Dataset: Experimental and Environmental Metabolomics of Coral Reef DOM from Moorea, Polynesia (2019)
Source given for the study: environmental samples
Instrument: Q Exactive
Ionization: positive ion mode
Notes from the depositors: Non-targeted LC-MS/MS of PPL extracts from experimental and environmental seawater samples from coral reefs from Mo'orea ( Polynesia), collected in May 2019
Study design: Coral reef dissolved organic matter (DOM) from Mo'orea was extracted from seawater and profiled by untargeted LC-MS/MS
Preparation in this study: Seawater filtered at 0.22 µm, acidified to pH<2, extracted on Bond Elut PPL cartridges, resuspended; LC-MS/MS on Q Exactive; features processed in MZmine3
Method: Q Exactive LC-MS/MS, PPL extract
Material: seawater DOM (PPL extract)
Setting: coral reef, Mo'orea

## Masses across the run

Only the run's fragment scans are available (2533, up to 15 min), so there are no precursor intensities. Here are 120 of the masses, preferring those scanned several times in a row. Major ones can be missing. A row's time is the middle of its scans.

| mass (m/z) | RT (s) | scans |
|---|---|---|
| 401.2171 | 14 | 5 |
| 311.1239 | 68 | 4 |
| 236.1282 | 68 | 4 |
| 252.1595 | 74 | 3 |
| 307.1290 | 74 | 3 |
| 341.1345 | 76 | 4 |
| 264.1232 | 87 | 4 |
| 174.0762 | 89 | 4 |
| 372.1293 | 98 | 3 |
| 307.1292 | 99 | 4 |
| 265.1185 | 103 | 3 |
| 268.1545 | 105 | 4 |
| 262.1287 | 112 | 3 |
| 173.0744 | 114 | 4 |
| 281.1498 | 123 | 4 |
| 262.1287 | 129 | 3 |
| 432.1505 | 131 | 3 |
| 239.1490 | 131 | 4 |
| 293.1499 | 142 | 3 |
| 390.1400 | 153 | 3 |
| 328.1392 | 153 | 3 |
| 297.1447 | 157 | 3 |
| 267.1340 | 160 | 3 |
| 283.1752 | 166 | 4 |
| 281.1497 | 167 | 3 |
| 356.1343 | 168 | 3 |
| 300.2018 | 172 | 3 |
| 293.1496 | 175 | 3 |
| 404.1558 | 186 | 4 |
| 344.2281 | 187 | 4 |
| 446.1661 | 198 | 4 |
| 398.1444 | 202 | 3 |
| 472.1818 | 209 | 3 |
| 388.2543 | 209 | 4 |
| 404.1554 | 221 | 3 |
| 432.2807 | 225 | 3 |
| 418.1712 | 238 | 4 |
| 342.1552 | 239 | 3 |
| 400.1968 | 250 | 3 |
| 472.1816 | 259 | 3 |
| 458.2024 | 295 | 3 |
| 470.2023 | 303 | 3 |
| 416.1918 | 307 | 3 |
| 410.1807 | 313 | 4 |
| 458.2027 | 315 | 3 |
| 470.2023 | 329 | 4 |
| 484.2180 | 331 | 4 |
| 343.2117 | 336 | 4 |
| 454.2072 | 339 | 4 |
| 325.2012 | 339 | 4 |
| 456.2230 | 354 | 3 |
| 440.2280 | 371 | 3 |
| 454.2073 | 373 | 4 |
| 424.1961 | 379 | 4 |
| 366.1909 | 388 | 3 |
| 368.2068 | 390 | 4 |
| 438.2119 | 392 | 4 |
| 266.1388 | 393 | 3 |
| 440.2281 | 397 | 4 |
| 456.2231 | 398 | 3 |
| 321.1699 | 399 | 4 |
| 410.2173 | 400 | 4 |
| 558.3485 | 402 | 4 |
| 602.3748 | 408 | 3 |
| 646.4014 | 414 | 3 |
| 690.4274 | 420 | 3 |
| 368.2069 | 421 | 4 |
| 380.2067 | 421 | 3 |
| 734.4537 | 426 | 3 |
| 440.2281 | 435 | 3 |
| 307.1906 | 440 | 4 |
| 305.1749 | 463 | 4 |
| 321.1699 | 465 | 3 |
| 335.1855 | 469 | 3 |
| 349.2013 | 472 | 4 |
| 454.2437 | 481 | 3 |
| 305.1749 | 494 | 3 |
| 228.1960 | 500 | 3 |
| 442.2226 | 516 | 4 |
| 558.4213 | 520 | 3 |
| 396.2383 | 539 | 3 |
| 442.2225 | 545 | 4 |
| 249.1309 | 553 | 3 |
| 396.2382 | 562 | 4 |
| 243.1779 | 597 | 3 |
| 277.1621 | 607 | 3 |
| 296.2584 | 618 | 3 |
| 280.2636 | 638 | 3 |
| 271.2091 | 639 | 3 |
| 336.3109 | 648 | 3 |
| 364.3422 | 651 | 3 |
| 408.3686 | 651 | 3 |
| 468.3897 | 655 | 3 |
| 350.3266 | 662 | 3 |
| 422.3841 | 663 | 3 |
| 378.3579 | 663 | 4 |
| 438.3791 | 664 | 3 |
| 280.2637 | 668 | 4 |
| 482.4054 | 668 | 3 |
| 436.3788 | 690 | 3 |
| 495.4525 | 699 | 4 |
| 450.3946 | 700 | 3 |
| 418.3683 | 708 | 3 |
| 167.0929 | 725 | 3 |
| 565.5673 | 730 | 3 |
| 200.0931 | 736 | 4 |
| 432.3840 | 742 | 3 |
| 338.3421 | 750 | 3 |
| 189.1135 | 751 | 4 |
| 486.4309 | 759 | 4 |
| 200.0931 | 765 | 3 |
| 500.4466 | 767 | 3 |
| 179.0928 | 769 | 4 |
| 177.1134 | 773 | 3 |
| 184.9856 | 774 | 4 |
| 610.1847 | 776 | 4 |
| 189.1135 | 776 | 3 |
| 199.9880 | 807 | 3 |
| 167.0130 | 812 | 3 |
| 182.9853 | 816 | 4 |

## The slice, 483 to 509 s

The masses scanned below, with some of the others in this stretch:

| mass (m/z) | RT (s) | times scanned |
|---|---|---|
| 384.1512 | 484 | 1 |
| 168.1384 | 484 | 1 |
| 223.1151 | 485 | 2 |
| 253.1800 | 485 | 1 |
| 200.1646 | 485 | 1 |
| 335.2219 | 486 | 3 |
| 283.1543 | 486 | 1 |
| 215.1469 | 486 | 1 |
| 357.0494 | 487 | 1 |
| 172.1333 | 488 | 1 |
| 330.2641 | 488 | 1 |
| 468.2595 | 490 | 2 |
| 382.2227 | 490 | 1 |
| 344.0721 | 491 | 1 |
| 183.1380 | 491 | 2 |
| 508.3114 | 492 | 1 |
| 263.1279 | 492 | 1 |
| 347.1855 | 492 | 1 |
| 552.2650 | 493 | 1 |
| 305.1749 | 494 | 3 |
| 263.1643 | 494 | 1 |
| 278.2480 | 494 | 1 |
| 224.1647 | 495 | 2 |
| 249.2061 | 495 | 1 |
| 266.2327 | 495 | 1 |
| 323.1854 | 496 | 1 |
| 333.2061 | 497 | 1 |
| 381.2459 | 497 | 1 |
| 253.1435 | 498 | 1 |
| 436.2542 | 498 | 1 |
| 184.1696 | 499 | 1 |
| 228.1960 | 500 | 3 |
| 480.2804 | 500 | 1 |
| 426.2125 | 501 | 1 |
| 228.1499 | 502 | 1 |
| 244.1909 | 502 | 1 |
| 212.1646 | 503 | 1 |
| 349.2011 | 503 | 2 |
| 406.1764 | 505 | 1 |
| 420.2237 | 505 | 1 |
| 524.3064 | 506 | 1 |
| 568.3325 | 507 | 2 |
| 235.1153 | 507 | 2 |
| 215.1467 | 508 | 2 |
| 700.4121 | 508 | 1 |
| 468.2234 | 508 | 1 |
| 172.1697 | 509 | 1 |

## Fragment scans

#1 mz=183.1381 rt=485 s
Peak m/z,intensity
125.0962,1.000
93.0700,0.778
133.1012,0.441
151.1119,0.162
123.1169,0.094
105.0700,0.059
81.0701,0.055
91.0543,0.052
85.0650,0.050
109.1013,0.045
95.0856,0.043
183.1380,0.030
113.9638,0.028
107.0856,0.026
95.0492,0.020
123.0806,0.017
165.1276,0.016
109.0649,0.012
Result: Ion formula C11H19O2+; adduct and structure open. Confidence 1.00.
Peak assignments:
81.0701: C6H9+ loss of C5H10O2
85.0650: C5H9O+ loss of C6H10O
91.0543: C7H7+
93.0700: C7H9+ loss of C4H10O2
95.0856: C7H11+ loss of C4H8O2
105.0700: C8H9+
109.1013: C8H13+ loss of C3H6O2
123.1169: C9H15+ loss of C2H4O2
125.0962: C8H13O+ loss of C3H6O
133.1012: C10H13+
151.1119: C10H15O+ loss of CH4O
183.1380: C11H19O2+ (precursor)

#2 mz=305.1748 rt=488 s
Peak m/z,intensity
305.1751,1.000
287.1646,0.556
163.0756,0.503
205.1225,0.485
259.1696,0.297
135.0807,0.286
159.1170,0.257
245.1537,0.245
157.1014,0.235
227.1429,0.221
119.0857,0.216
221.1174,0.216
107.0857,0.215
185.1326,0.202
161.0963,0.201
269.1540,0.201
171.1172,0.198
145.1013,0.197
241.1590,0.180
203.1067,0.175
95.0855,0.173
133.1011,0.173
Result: Ion formula C18H25O4+; adduct and structure open. Confidence 1.00.
Peak assignments:
95.0855: C7H11+
107.0857: C8H11+ loss of C10H14O4
119.0857: C9H11+ loss of C9H14O4
133.1011: C10H13+ loss of C8H12O4
135.0807: C9H11O+ loss of C9H14O3
145.1013: C11H13+ loss of C7H12O4
157.1014: C12H13+ loss of C6H12O4
159.1170: C12H15+ loss of C6H10O4
161.0963: C11H13O+ loss of C7H12O3
163.0756: C10H11O2+ loss of C8H14O2
171.1172: C13H15+ loss of C5H10O4
185.1326: C14H17+ loss of C4H8O4
203.1067: C13H15O2+ loss of C5H10O2
205.1225: C13H17O2+ loss of C5H8O2
221.1174: C13H17O3+ loss of C5H8O
227.1429: C16H19O+ loss of C2H6O3
241.1590: C17H21O+ loss of CH2O2 + H2O
245.1537: C16H21O2+ loss of C2H4O2
259.1696: C17H23O2+ loss of CH2O2
269.1540: C18H21O2+ loss of 2 H2O
287.1646: C18H23O3+ loss of H2O
305.1751: C18H25O4+ (precursor)

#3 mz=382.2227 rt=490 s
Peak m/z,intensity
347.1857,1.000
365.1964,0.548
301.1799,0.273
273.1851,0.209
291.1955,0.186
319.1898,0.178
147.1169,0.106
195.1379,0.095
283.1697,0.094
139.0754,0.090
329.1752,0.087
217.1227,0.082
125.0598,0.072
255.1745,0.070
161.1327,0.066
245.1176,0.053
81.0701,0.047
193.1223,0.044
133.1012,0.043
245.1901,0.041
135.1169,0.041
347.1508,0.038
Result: C20H32NO6+; most likely C20H28O6 as [M+NH4]+. No structure assigned. Confidence 0.99.
Peak assignments:
81.0701: C6H9+
125.0598: C7H9O2+
133.1012: C10H13+
135.1169: C10H15+
139.0754: C8H11O2+
147.1169: C11H15+
161.1327: C12H17+
193.1223: C12H17O2+ loss of C8H15NO4
195.1379: C12H19O2+ loss of C8H13NO4
217.1227: C14H17O2+ loss of C6H15NO4
245.1901: C17H25O+ loss of C3H7NO5
255.1745: C18H23O+
273.1851: C18H25O2+ loss of C2H7NO4
283.1697: C19H23O2+
291.1955: C18H27O3+ loss of C2H5NO3
301.1799: C19H25O3+
319.1898: C19H27O4+ loss of CH5NO2
329.1752: C20H25O4+ loss of 2 H2O + NH3
347.1857: C20H27O5+ loss of H2O + NH3
365.1964: C20H29O6+ loss of NH3

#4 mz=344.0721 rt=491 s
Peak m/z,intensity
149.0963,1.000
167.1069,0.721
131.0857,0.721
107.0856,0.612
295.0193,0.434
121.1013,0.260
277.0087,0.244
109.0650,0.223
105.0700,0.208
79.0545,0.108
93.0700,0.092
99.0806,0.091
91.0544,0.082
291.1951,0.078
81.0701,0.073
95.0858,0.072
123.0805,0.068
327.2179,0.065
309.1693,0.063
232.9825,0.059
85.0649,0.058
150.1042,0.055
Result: By mass alone: 131.0857 C10H11+, 123.0805 C8H11O+, 121.1013 C9H13+, 109.0650 C7H9O+, 107.0856 C8H11+, 105.0700 C8H9+, 99.0806 C6H11O+, 95.0858 C7H11+, 93.0700 C7H9+, 91.0544 C7H7+, 85.0649 C5H9O+, 81.0701 C6H9+, 79.0545 C6H7+. Formula candidates: C15H19ClNO4S+ 0.09. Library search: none.

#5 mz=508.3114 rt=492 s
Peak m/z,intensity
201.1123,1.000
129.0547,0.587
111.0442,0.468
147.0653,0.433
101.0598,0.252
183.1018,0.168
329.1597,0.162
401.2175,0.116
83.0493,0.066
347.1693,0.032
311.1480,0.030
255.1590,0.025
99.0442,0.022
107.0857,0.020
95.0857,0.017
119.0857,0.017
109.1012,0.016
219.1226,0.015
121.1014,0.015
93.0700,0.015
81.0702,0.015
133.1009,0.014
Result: Likely O=C(CCCCC(=O)OCCCCOC(=O)CCCCC(=O)OCCCCO)OCCCCO (C24H42O10, [M+NH4]+). Confidence 0.78.
Peak assignments:
83.0493: C5H7O+
101.0598: C5H9O2+
111.0442: C6H7O2+
129.0547: C6H9O3+
147.0653: C6H11O4+
183.1018: C10H15O3+
201.1123: C10H17O4+
Chance of each structure for C24H42O10 [M+NH4]+:
O=C(CCCCC(=O)OCCCCOC(=O)CCCCC(=O)OCCCCO)OCCCCO 0.78
not listed 0.22

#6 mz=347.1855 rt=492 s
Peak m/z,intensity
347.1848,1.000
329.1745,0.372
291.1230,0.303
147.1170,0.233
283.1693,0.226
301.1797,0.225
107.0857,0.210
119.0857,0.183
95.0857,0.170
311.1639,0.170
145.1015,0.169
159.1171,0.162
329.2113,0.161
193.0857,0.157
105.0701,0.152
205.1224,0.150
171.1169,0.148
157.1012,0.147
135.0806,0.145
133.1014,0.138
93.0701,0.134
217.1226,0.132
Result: Ion formula C20H27O5+; adduct and structure open. Confidence 1.00.
Peak assignments:
93.0701: C7H9+
95.0857: C7H11+
105.0701: C8H9+
107.0857: C8H11+
119.0857: C9H11+
133.1014: C10H13+
135.0806: C9H11O+
145.1015: C11H13+
147.1170: C11H15+
157.1012: C12H13+ loss of C8H14O5
159.1171: C12H15+ loss of C8H12O5
171.1169: C13H15+ loss of C7H12O5
193.0857: C11H13O3+ loss of C9H14O2
205.1224: C13H17O2+ loss of C7H10O3
217.1226: C14H17O2+ loss of C6H10O3
283.1693: C19H23O2+ loss of CH2O2 + H2O
291.1230: C16H19O5+ loss of C4H8
301.1797: C19H25O3+ loss of CH2O2
311.1639: C20H23O3+ loss of 2 H2O
329.1745: C20H25O4+ loss of H2O
347.1848: C20H27O5+ (precursor)

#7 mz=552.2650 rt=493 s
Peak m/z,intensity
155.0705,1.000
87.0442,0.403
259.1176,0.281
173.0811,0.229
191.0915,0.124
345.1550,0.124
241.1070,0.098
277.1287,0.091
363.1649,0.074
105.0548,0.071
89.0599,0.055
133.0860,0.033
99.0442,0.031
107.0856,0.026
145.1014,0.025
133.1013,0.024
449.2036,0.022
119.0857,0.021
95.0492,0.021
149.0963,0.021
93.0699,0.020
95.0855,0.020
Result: Likely CC(O)CC(=O)OC(C)CC(=O)OC(C)CC(=O)OC(C)CC(=O)OC(C)CC(=O)OC(C)CC(=O)O (C24H38O13, [M+NH4]+). Confidence 0.75.
Peak assignments:
87.0442: C4H7O2+
89.0599: C4H9O2+
105.0548: C4H9O3+
155.0705: C8H11O3+
173.0811: C8H13O4+
191.0915: C8H15O5+
241.1070: C12H17O5+
259.1176: C12H19O6+
277.1287: C12H21O7+
345.1550: C16H25O8+
363.1649: C16H27O9+ loss of C8H15NO4
Chance of each structure for C24H38O13 [M+NH4]+:
CC(O)CC(=O)OC(C)CC(=O)OC(C)CC(=O)OC(C)CC(=O)OC(C)CC(=O)OC(C)CC(=O)O 0.75
not listed 0.25

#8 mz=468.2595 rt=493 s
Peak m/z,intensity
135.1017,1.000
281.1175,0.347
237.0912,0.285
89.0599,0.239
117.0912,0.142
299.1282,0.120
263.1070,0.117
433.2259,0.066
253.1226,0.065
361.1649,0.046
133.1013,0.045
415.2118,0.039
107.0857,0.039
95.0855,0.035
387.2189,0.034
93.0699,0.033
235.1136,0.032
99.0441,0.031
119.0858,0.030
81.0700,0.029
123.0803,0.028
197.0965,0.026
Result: C24H38NO8+; most likely C24H34O8 as [M+NH4]+. No structure assigned. This scan alone may not settle the call. Confidence 0.91.
Peak assignments:
89.0599: C4H9O2+
117.0912: C6H13O2+
133.1013: C10H13+
135.1017: C6H15O3+
237.0912: C16H13O2+
253.1226: C17H17O2+

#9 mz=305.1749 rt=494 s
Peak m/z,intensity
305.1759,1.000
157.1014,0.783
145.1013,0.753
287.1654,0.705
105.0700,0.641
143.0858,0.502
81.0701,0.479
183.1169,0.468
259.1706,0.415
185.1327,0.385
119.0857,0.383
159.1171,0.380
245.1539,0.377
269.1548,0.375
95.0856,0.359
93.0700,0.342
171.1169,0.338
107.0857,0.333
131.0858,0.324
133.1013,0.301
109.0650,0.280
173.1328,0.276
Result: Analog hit: Gitoxigenin | CC12CCC(O)CC1CCC1C2CCC2(C)C(C3=CC(=O)OC3)C(O)CC12O | [M+H-H2O]+ | delta -68.0626 | -C5H8. Ion formula C18H25O4+. The formula is firmer than the structure.
Peak assignments:
81.0701: C6H9+
93.0700: C7H9+
95.0856: C7H11+
105.0700: C8H9+
107.0857: C8H11+ loss of C10H14O4
119.0857: C9H11+ loss of C9H14O4
131.0858: C10H11+ loss of C8H14O4
133.1013: C10H13+ loss of C8H12O4
143.0858: C11H11+ loss of C7H14O4
145.1013: C11H13+ loss of C7H12O4
157.1014: C12H13+ loss of C6H12O4
159.1171: C12H15+ loss of C6H10O4
171.1169: C13H15+ loss of C5H10O4
173.1328: C13H17+ loss of C5H8O4
183.1169: C14H15+ loss of C4H10O4
185.1327: C14H17+ loss of C4H8O4
269.1548: C18H21O2+ loss of 2 H2O
287.1654: C18H23O3+ loss of H2O
305.1759: C18H25O4+ (precursor)

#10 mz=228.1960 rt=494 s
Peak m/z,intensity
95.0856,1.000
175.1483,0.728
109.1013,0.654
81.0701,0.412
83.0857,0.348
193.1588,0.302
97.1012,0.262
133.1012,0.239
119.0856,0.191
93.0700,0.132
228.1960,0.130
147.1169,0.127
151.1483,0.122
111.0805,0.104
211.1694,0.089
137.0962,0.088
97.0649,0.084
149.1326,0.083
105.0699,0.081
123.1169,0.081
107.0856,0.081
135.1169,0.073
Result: Ion formula C13H26NO2+; adduct and structure open. Confidence 1.00.
Peak assignments:
81.0701: C6H9+ loss of C7H17NO2
83.0857: C6H11+ loss of C7H15NO2
93.0700: C7H9+
95.0856: C7H11+ loss of C6H15NO2
97.0649: C6H9O+ loss of C7H17NO
97.1012: C7H13+ loss of C6H13NO2
105.0699: C8H9+
107.0856: C8H11+
109.1013: C8H13+ loss of C5H13NO2
111.0805: C7H11O+ loss of C6H15NO
119.0856: C9H11+
123.1169: C9H15+ loss of C4H11NO2
133.1012: C10H13+
135.1169: C10H15+
147.1169: C11H15+
149.1326: C11H17+
151.1483: C11H19+ loss of C2H7NO2
175.1483: C13H19+ loss of 2 H2O + NH3
193.1588: C13H21O+ loss of H2O + NH3
211.1694: C13H23O2+ loss of NH3
228.1960: C13H26NO2+ (precursor)

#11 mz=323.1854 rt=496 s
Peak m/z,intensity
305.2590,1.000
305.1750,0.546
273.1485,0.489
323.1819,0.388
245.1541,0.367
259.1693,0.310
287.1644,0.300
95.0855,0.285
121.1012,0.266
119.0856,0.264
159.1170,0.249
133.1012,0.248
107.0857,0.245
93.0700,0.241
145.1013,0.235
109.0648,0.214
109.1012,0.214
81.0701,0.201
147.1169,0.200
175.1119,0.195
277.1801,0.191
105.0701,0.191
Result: C18H27O5+; most likely C18H26O5 as [M+H]+. No structure assigned. Confidence 0.87.
Peak assignments:
81.0701: C6H9+
93.0700: C7H9+
95.0855: C7H11+
105.0701: C8H9+
107.0857: C8H11+
109.0648: C7H9O+
109.1012: C8H13+
119.0856: C9H11+
121.1012: C9H13+
133.1012: C10H13+ loss of C8H14O5
145.1013: C11H13+ loss of C7H14O5
147.1169: C11H15+ loss of C7H12O5
159.1170: C12H15+ loss of C6H12O5
175.1119: C12H15O+ loss of C6H12O4
245.1541: C16H21O2+ loss of C2H6O3
259.1693: C17H23O2+ loss of CH2O2 + H2O
273.1485: C17H21O3+
277.1801: C17H25O3+ loss of CH2O2
287.1644: C18H23O3+ loss of 2 H2O
305.1750: C18H25O4+ loss of H2O
323.1819: C18H27O5+ (precursor)

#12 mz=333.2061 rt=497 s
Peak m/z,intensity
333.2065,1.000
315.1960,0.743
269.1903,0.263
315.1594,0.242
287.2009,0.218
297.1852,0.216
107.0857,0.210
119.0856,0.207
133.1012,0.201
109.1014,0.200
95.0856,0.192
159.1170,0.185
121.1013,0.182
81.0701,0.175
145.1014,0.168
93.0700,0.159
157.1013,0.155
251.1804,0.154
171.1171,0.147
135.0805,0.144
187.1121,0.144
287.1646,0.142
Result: C20H29O4+; most likely C20H28O4 as [M+H]+. No structure assigned. Confidence 0.79.
Peak assignments:
81.0701: C6H9+
93.0700: C7H9+
95.0856: C7H11+
107.0857: C8H11+
109.1014: C8H13+
119.0856: C9H11+
121.1013: C9H13+
133.1012: C10H13+
135.0805: C9H11O+ loss of C11H18O3
145.1014: C11H13+ loss of C9H16O4
157.1013: C12H13+ loss of C8H16O4
159.1170: C12H15+ loss of C8H14O4
171.1171: C13H15+ loss of C7H14O4
187.1121: C13H15O+ loss of C7H14O3
251.1804: C19H23+
269.1903: C19H25O+ loss of CH2O2 + H2O
287.1646: C18H23O3+ loss of C2H6O
287.2009: C19H27O2+ loss of CH2O2
297.1852: C20H25O2+ loss of 2 H2O
315.1960: C20H27O3+ loss of H2O
333.2065: C20H29O4+ (precursor)

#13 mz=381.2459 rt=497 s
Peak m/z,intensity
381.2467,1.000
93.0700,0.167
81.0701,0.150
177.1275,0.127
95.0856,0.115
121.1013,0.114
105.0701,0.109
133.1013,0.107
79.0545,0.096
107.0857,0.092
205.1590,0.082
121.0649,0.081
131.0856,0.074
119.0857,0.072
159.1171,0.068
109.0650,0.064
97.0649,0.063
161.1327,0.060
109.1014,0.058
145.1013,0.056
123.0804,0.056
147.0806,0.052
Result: Formula candidates: C22H37O3S+ 0.56. Assuming C22H37O3S+: assigned product ions: 205.1590 C14H21O+, 177.1275 C12H17O+, 161.1327 C12H17+, 159.1171 C12H15+, 147.0806 C10H11O+, 145.1013 C11H13+, 133.1013 C10H13+, 131.0856 C10H11+, 123.0804 C8H11O+, 121.1013 C9H13+, 121.0649 C8H9O+, 119.0857 C9H11+, 109.1014 C8H13+, 109.0650 C7H9O+, 107.0857 C8H11+, 105.0701 C8H9+, 97.0649 C6H9O+, 95.0856 C7H11+, 93.0700 C7H9+, 81.0701 C6H9+, 79.0545 C6H7+. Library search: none.

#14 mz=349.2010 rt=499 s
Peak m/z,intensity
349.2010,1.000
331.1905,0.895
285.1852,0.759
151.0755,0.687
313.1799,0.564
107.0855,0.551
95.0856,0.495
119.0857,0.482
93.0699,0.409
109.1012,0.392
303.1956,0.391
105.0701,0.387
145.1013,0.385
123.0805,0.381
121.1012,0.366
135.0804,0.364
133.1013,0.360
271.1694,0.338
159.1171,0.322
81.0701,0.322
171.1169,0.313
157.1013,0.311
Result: C20H29O5+; most likely C20H28O5 as [M+H]+. No structure assigned. Confidence 0.90.
Peak assignments:
81.0701: C6H9+
93.0699: C7H9+
95.0856: C7H11+
105.0701: C8H9+
107.0855: C8H11+
109.1012: C8H13+
119.0857: C9H11+
121.1012: C9H13+
123.0805: C8H11O+
133.1013: C10H13+
135.0804: C9H11O+
145.1013: C11H13+
151.0755: C9H11O2+ loss of C11H18O3
157.1013: C12H13+ loss of C8H16O5
159.1171: C12H15+ loss of C8H14O5
171.1169: C13H15+ loss of C7H14O5
271.1694: C18H23O2+ loss of C2H6O3
285.1852: C19H25O2+ loss of CH2O2 + H2O
303.1956: C19H27O3+ loss of CH2O2
313.1799: C20H25O3+ loss of 2 H2O
331.1905: C20H27O4+ loss of H2O
349.2010: C20H29O5+ (precursor)

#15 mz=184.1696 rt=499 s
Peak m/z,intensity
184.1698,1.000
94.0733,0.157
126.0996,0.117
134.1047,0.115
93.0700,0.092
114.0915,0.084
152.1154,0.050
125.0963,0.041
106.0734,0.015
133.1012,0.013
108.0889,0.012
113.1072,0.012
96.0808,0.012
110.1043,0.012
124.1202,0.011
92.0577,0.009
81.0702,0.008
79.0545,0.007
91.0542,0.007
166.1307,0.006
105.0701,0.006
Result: Ion formula probably C11H22NO+. This scan alone may not settle the call.

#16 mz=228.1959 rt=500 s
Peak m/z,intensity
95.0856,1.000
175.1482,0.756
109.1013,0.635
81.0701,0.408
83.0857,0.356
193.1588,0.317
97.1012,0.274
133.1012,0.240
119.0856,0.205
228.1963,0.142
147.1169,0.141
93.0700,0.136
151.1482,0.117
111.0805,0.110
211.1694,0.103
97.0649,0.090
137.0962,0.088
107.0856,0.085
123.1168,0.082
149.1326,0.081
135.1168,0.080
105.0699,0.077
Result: Ion formula C13H26NO2+; adduct and structure open. Confidence 1.00.
Peak assignments:
81.0701: C6H9+ loss of C7H17NO2
83.0857: C6H11+ loss of C7H15NO2
93.0700: C7H9+
95.0856: C7H11+ loss of C6H15NO2
97.0649: C6H9O+ loss of C7H17NO
97.1012: C7H13+ loss of C6H13NO2
105.0699: C8H9+
107.0856: C8H11+
109.1013: C8H13+ loss of C5H13NO2
111.0805: C7H11O+ loss of C6H15NO
119.0856: C9H11+
123.1168: C9H15+ loss of C4H11NO2
133.1012: C10H13+
135.1168: C10H15+
147.1169: C11H15+
149.1326: C11H17+
151.1482: C11H19+ loss of C2H7NO2
175.1482: C13H19+ loss of 2 H2O + NH3
193.1588: C13H21O+ loss of H2O + NH3
211.1694: C13H23O2+ loss of NH3
228.1963: C13H26NO2+ (precursor)

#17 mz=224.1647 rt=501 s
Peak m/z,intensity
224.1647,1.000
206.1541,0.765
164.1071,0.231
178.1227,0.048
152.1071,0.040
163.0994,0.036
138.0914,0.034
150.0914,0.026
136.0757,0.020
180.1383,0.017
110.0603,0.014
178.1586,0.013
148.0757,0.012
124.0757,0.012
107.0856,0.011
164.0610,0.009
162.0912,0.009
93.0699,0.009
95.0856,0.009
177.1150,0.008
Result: C13H22NO2+; most likely C13H21NO2 as [M+H]+. No structure assigned. Confidence 0.85.
Peak assignments:
138.0914: C8H12NO+ loss of C5H10O
152.1071: C9H14NO+ loss of C4H8O
164.1071: C10H14NO+ loss of C3H8O
178.1227: C11H16NO+ loss of C2H6O
206.1541: C13H20NO+ loss of H2O
224.1647: C13H22NO2+ (precursor)

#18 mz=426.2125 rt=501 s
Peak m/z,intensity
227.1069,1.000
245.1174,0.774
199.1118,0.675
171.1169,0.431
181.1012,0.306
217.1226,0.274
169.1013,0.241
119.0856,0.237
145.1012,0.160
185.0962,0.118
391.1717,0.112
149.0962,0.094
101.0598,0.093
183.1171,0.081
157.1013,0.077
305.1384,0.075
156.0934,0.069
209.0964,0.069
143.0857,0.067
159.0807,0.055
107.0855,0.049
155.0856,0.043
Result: C21H32NO8+; most likely C21H28O8 as [M+NH4]+. No structure assigned. Confidence 1.00. Likely class: Prenol lipids.
Peak assignments:
101.0598: C5H9O2+
107.0855: C8H11+
119.0856: C9H11+
143.0857: C11H11+
145.1012: C11H13+
149.0962: C10H13O+
155.0856: C12H11+
157.1013: C12H13+
159.0807: C11H11O+
169.1013: C13H13+
171.1169: C13H15+
181.1012: C14H13+
183.1171: C14H15+
185.0962: C13H13O+
199.1118: C14H15O+
209.0964: C15H13O+
217.1226: C14H17O2+
227.1069: C15H15O2+
245.1174: C15H17O3+ loss of C6H15NO5
305.1384: C17H21O5+ loss of C4H11NO3

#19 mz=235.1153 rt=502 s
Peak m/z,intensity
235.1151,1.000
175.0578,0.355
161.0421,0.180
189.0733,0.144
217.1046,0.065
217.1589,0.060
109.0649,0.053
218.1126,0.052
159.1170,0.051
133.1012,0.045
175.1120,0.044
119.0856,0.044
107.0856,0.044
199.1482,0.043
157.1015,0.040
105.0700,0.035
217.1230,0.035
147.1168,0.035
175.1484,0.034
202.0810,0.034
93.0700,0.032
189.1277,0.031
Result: Ion formula C14H19OS+; adduct and structure open. Confidence 0.93.
Peak assignments:
93.0700: C7H9+ loss of C7H10OS
105.0700: C8H9+ loss of C6H10OS
107.0856: C8H11+ loss of C6H8OS
109.0649: C7H9O+ loss of C7H10S
119.0856: C9H11+ loss of C5H8OS
133.1012: C10H13+ loss of C4H6OS
147.1168: C11H15+ loss of C3H4OS
157.1015: C12H13+ loss of C2H6OS
159.1170: C12H15+ loss of C2H4OS
161.0421: C10H9S+ loss of C4H10O
175.0578: C11H11S+ loss of C3H8O
175.1120: C12H15O+ loss of C2H4S
175.1484: C13H19+ loss of COS
189.0733: C12H13S+ loss of C2H6O
189.1277: C13H17O+ loss of CH2S
217.1046: C14H17S+ loss of H2O
218.1126: C14H18S+•
235.1151: C14H19OS+ (precursor)

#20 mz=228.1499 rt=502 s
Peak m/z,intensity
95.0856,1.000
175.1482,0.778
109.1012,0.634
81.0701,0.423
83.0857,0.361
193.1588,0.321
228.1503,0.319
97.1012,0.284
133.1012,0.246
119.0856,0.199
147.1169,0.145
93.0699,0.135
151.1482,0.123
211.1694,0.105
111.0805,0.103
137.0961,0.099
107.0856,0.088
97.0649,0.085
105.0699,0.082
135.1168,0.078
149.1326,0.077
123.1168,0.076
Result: Ion formula probably C14H18N3+. Confidence 0.76.
Peak assignments:
81.0701: C6H9+ loss of C8H9N3
83.0857: C6H11+ loss of C8H7N3
93.0699: C7H9+ loss of C7H9N3
95.0856: C7H11+ loss of C7H7N3
97.1012: C7H13+ loss of C7H5N3
105.0699: C8H9+ loss of C6H9N3
107.0856: C8H11+ loss of C6H7N3
109.1012: C8H13+ loss of C6H5N3
119.0856: C9H11+ loss of C5H7N3
123.1168: C9H15+ loss of C5H3N3
133.1012: C10H13+ loss of C4H5N3
135.1168: C10H15+ loss of C4H3N3
147.1169: C11H15+ loss of C3H3N3
228.1503: C14H18N3+ (precursor)

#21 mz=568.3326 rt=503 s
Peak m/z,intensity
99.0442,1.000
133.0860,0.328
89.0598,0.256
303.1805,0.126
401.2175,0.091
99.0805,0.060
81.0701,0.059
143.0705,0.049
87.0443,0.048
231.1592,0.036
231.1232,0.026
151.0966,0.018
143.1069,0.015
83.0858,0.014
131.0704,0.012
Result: C26H50NO12+; most likely C26H46O12 as [M+NH4]+. No structure assigned. Confidence 0.98.
Peak assignments:
81.0701: C6H9+
87.0443: C4H7O2+
89.0598: C4H9O2+
99.0442: C5H7O2+
99.0805: C6H11O+
133.0860: C6H13O3+
143.0705: C7H11O3+
303.1805: C15H27O6+

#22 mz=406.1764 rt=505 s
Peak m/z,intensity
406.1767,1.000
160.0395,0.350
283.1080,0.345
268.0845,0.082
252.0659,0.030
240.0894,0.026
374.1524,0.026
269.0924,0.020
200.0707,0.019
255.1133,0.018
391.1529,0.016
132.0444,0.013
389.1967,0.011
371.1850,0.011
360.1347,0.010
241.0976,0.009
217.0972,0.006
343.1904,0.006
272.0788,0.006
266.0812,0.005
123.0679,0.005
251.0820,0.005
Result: C23H24N3O4+; most likely C23H23N3O4 as [M+H]+. No structure assigned. Confidence 0.88.
Peak assignments:
160.0395: C9H6NO2+
200.0707: C12H10NO2+
252.0659: C15H10NO3+ loss of C8H14N2O
255.1133: C15H15N2O2+ loss of C8H9NO2
268.0845: C15H12N2O3+•
269.0924: C15H13N2O3+ loss of C8H11NO
283.1080: C16H15N2O3+ loss of C7H9NO
406.1767: C23H24N3O4+ (precursor)

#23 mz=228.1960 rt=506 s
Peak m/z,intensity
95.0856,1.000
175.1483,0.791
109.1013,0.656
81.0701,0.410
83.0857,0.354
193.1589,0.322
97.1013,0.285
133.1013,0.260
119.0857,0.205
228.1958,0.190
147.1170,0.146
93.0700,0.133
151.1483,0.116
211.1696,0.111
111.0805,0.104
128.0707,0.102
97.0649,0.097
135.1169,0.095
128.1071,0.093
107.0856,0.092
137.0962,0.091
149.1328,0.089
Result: Ion formula C13H26NO2+; adduct and structure open. Confidence 1.00.
Peak assignments:
81.0701: C6H9+ loss of C7H17NO2
83.0857: C6H11+ loss of C7H15NO2
93.0700: C7H9+
95.0856: C7H11+ loss of C6H15NO2
97.0649: C6H9O+ loss of C7H17NO
97.1013: C7H13+ loss of C6H13NO2
107.0856: C8H11+
109.1013: C8H13+ loss of C5H13NO2
111.0805: C7H11O+ loss of C6H15NO
119.0857: C9H11+
128.0707: C6H10NO2+ loss of C7H16
128.1071: C7H14NO+ loss of C6H12O
133.1013: C10H13+
135.1169: C10H15+
147.1170: C11H15+
149.1328: C11H17+
151.1483: C11H19+ loss of C2H7NO2
175.1483: C13H19+ loss of 2 H2O + NH3
193.1589: C13H21O+ loss of H2O + NH3
211.1696: C13H23O2+ loss of NH3
228.1958: C13H26NO2+ (precursor)

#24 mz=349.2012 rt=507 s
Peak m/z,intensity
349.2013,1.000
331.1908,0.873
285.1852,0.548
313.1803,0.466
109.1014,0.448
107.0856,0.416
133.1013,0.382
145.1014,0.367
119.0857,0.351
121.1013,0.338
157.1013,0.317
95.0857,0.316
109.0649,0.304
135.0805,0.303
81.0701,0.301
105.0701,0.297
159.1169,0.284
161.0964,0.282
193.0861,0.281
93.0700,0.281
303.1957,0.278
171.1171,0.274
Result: C20H29O5+; most likely C20H28O5 as [M+H]+. No structure assigned. Confidence 0.89.
Peak assignments:
81.0701: C6H9+
93.0700: C7H9+
95.0857: C7H11+
105.0701: C8H9+
107.0856: C8H11+
109.0649: C7H9O+
109.1014: C8H13+
119.0857: C9H11+
121.1013: C9H13+
133.1013: C10H13+
135.0805: C9H11O+
145.1014: C11H13+
157.1013: C12H13+ loss of C8H16O5
159.1169: C12H15+ loss of C8H14O5
161.0964: C11H13O+ loss of C9H16O4
171.1171: C13H15+ loss of C7H14O5
193.0861: C11H13O3+ loss of C9H16O2
285.1852: C19H25O2+ loss of CH2O2 + H2O
303.1957: C19H27O3+ loss of CH2O2
313.1803: C20H25O3+ loss of 2 H2O
331.1908: C20H27O4+ loss of H2O
349.2013: C20H29O5+ (precursor)

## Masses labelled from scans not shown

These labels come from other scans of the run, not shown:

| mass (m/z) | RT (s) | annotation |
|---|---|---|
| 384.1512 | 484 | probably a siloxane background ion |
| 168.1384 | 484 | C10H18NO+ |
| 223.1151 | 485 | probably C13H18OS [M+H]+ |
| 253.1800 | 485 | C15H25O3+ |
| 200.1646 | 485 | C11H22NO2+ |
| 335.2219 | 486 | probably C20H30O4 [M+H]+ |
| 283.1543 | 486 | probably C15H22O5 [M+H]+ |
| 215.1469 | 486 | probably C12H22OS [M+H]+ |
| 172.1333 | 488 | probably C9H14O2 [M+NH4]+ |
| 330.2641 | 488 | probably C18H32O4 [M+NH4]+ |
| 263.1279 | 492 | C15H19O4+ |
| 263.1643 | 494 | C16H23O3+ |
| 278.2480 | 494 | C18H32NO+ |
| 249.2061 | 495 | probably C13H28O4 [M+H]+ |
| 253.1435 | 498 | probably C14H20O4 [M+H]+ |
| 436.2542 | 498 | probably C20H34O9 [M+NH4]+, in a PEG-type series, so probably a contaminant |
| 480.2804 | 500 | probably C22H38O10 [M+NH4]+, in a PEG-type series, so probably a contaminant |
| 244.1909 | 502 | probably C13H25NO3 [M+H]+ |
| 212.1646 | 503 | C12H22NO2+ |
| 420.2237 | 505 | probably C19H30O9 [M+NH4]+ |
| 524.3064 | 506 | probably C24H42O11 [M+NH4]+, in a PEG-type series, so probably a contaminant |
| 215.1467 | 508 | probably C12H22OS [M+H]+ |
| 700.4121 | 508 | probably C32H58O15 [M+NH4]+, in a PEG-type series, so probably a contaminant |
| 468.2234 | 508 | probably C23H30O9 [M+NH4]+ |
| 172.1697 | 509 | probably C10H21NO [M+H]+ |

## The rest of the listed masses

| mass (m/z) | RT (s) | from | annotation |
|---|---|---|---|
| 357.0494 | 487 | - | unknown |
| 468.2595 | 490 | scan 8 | probably C24H34O8 [M+NH4]+ |
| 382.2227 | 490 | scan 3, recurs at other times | probably C20H28O6 [M+NH4]+ (perhaps background, or a peak's tail) |
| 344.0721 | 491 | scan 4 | unknown |
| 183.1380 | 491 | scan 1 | C11H19O2+ |
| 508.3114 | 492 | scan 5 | likely O=C(CCCCC(=O)OCCCCOC(=O)CCCCC(=O)OCCCCO)OCCCCO, C24H42O10 [M+NH4]+, usually a lab contaminant |
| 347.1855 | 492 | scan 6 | C20H27O5+ |
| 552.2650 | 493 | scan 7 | likely CC(O)CC(=O)OC(C)CC(=O)OC(C)CC(=O)OC(C)CC(=O)OC(C)CC(=O)OC(C)CC(=O)O, C24H38O13 [M+NH4]+, usually a lab contaminant |
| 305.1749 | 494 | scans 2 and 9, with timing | probably [M+H-H2O]+ of the molecule that gives 323.1854 (C18H26O5) |
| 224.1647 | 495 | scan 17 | probably C13H21NO2 [M+H]+ |
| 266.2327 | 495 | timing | probably [M+NH4]+ of the molecule that gives 249.2061 (C13H28O4) |
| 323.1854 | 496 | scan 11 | probably C18H26O5 [M+H]+ |
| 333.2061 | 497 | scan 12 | probably C20H28O4 [M+H]+ |
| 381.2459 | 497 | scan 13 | unknown |
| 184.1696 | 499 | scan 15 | tentatively C11H22NO+ |
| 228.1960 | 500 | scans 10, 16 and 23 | C13H26NO2+ |
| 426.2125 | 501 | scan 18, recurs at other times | probably C21H28O8 [M+NH4]+ (perhaps background, or a peak's tail) |
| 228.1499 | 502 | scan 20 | tentatively C14H18N3+ |
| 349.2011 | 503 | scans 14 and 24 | probably C20H28O5 [M+H]+ |
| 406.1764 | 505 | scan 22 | probably C23H23N3O4 [M+H]+ |
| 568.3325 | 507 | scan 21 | probably C26H46O12 [M+NH4]+, in a PEG-type series, so probably a contaminant |
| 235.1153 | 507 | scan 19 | C14H19OS+ |

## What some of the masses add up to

- At 495 s, 2 masses probably come from one molecule, C13H28O4: 249.2061 [M+H]+ and 266.2327 [M+NH4]+.
- At 496 s, 2 masses probably come from one molecule, C18H26O5: 323.1854 [M+H]+ and 305.1749 [M+H-H2O]+.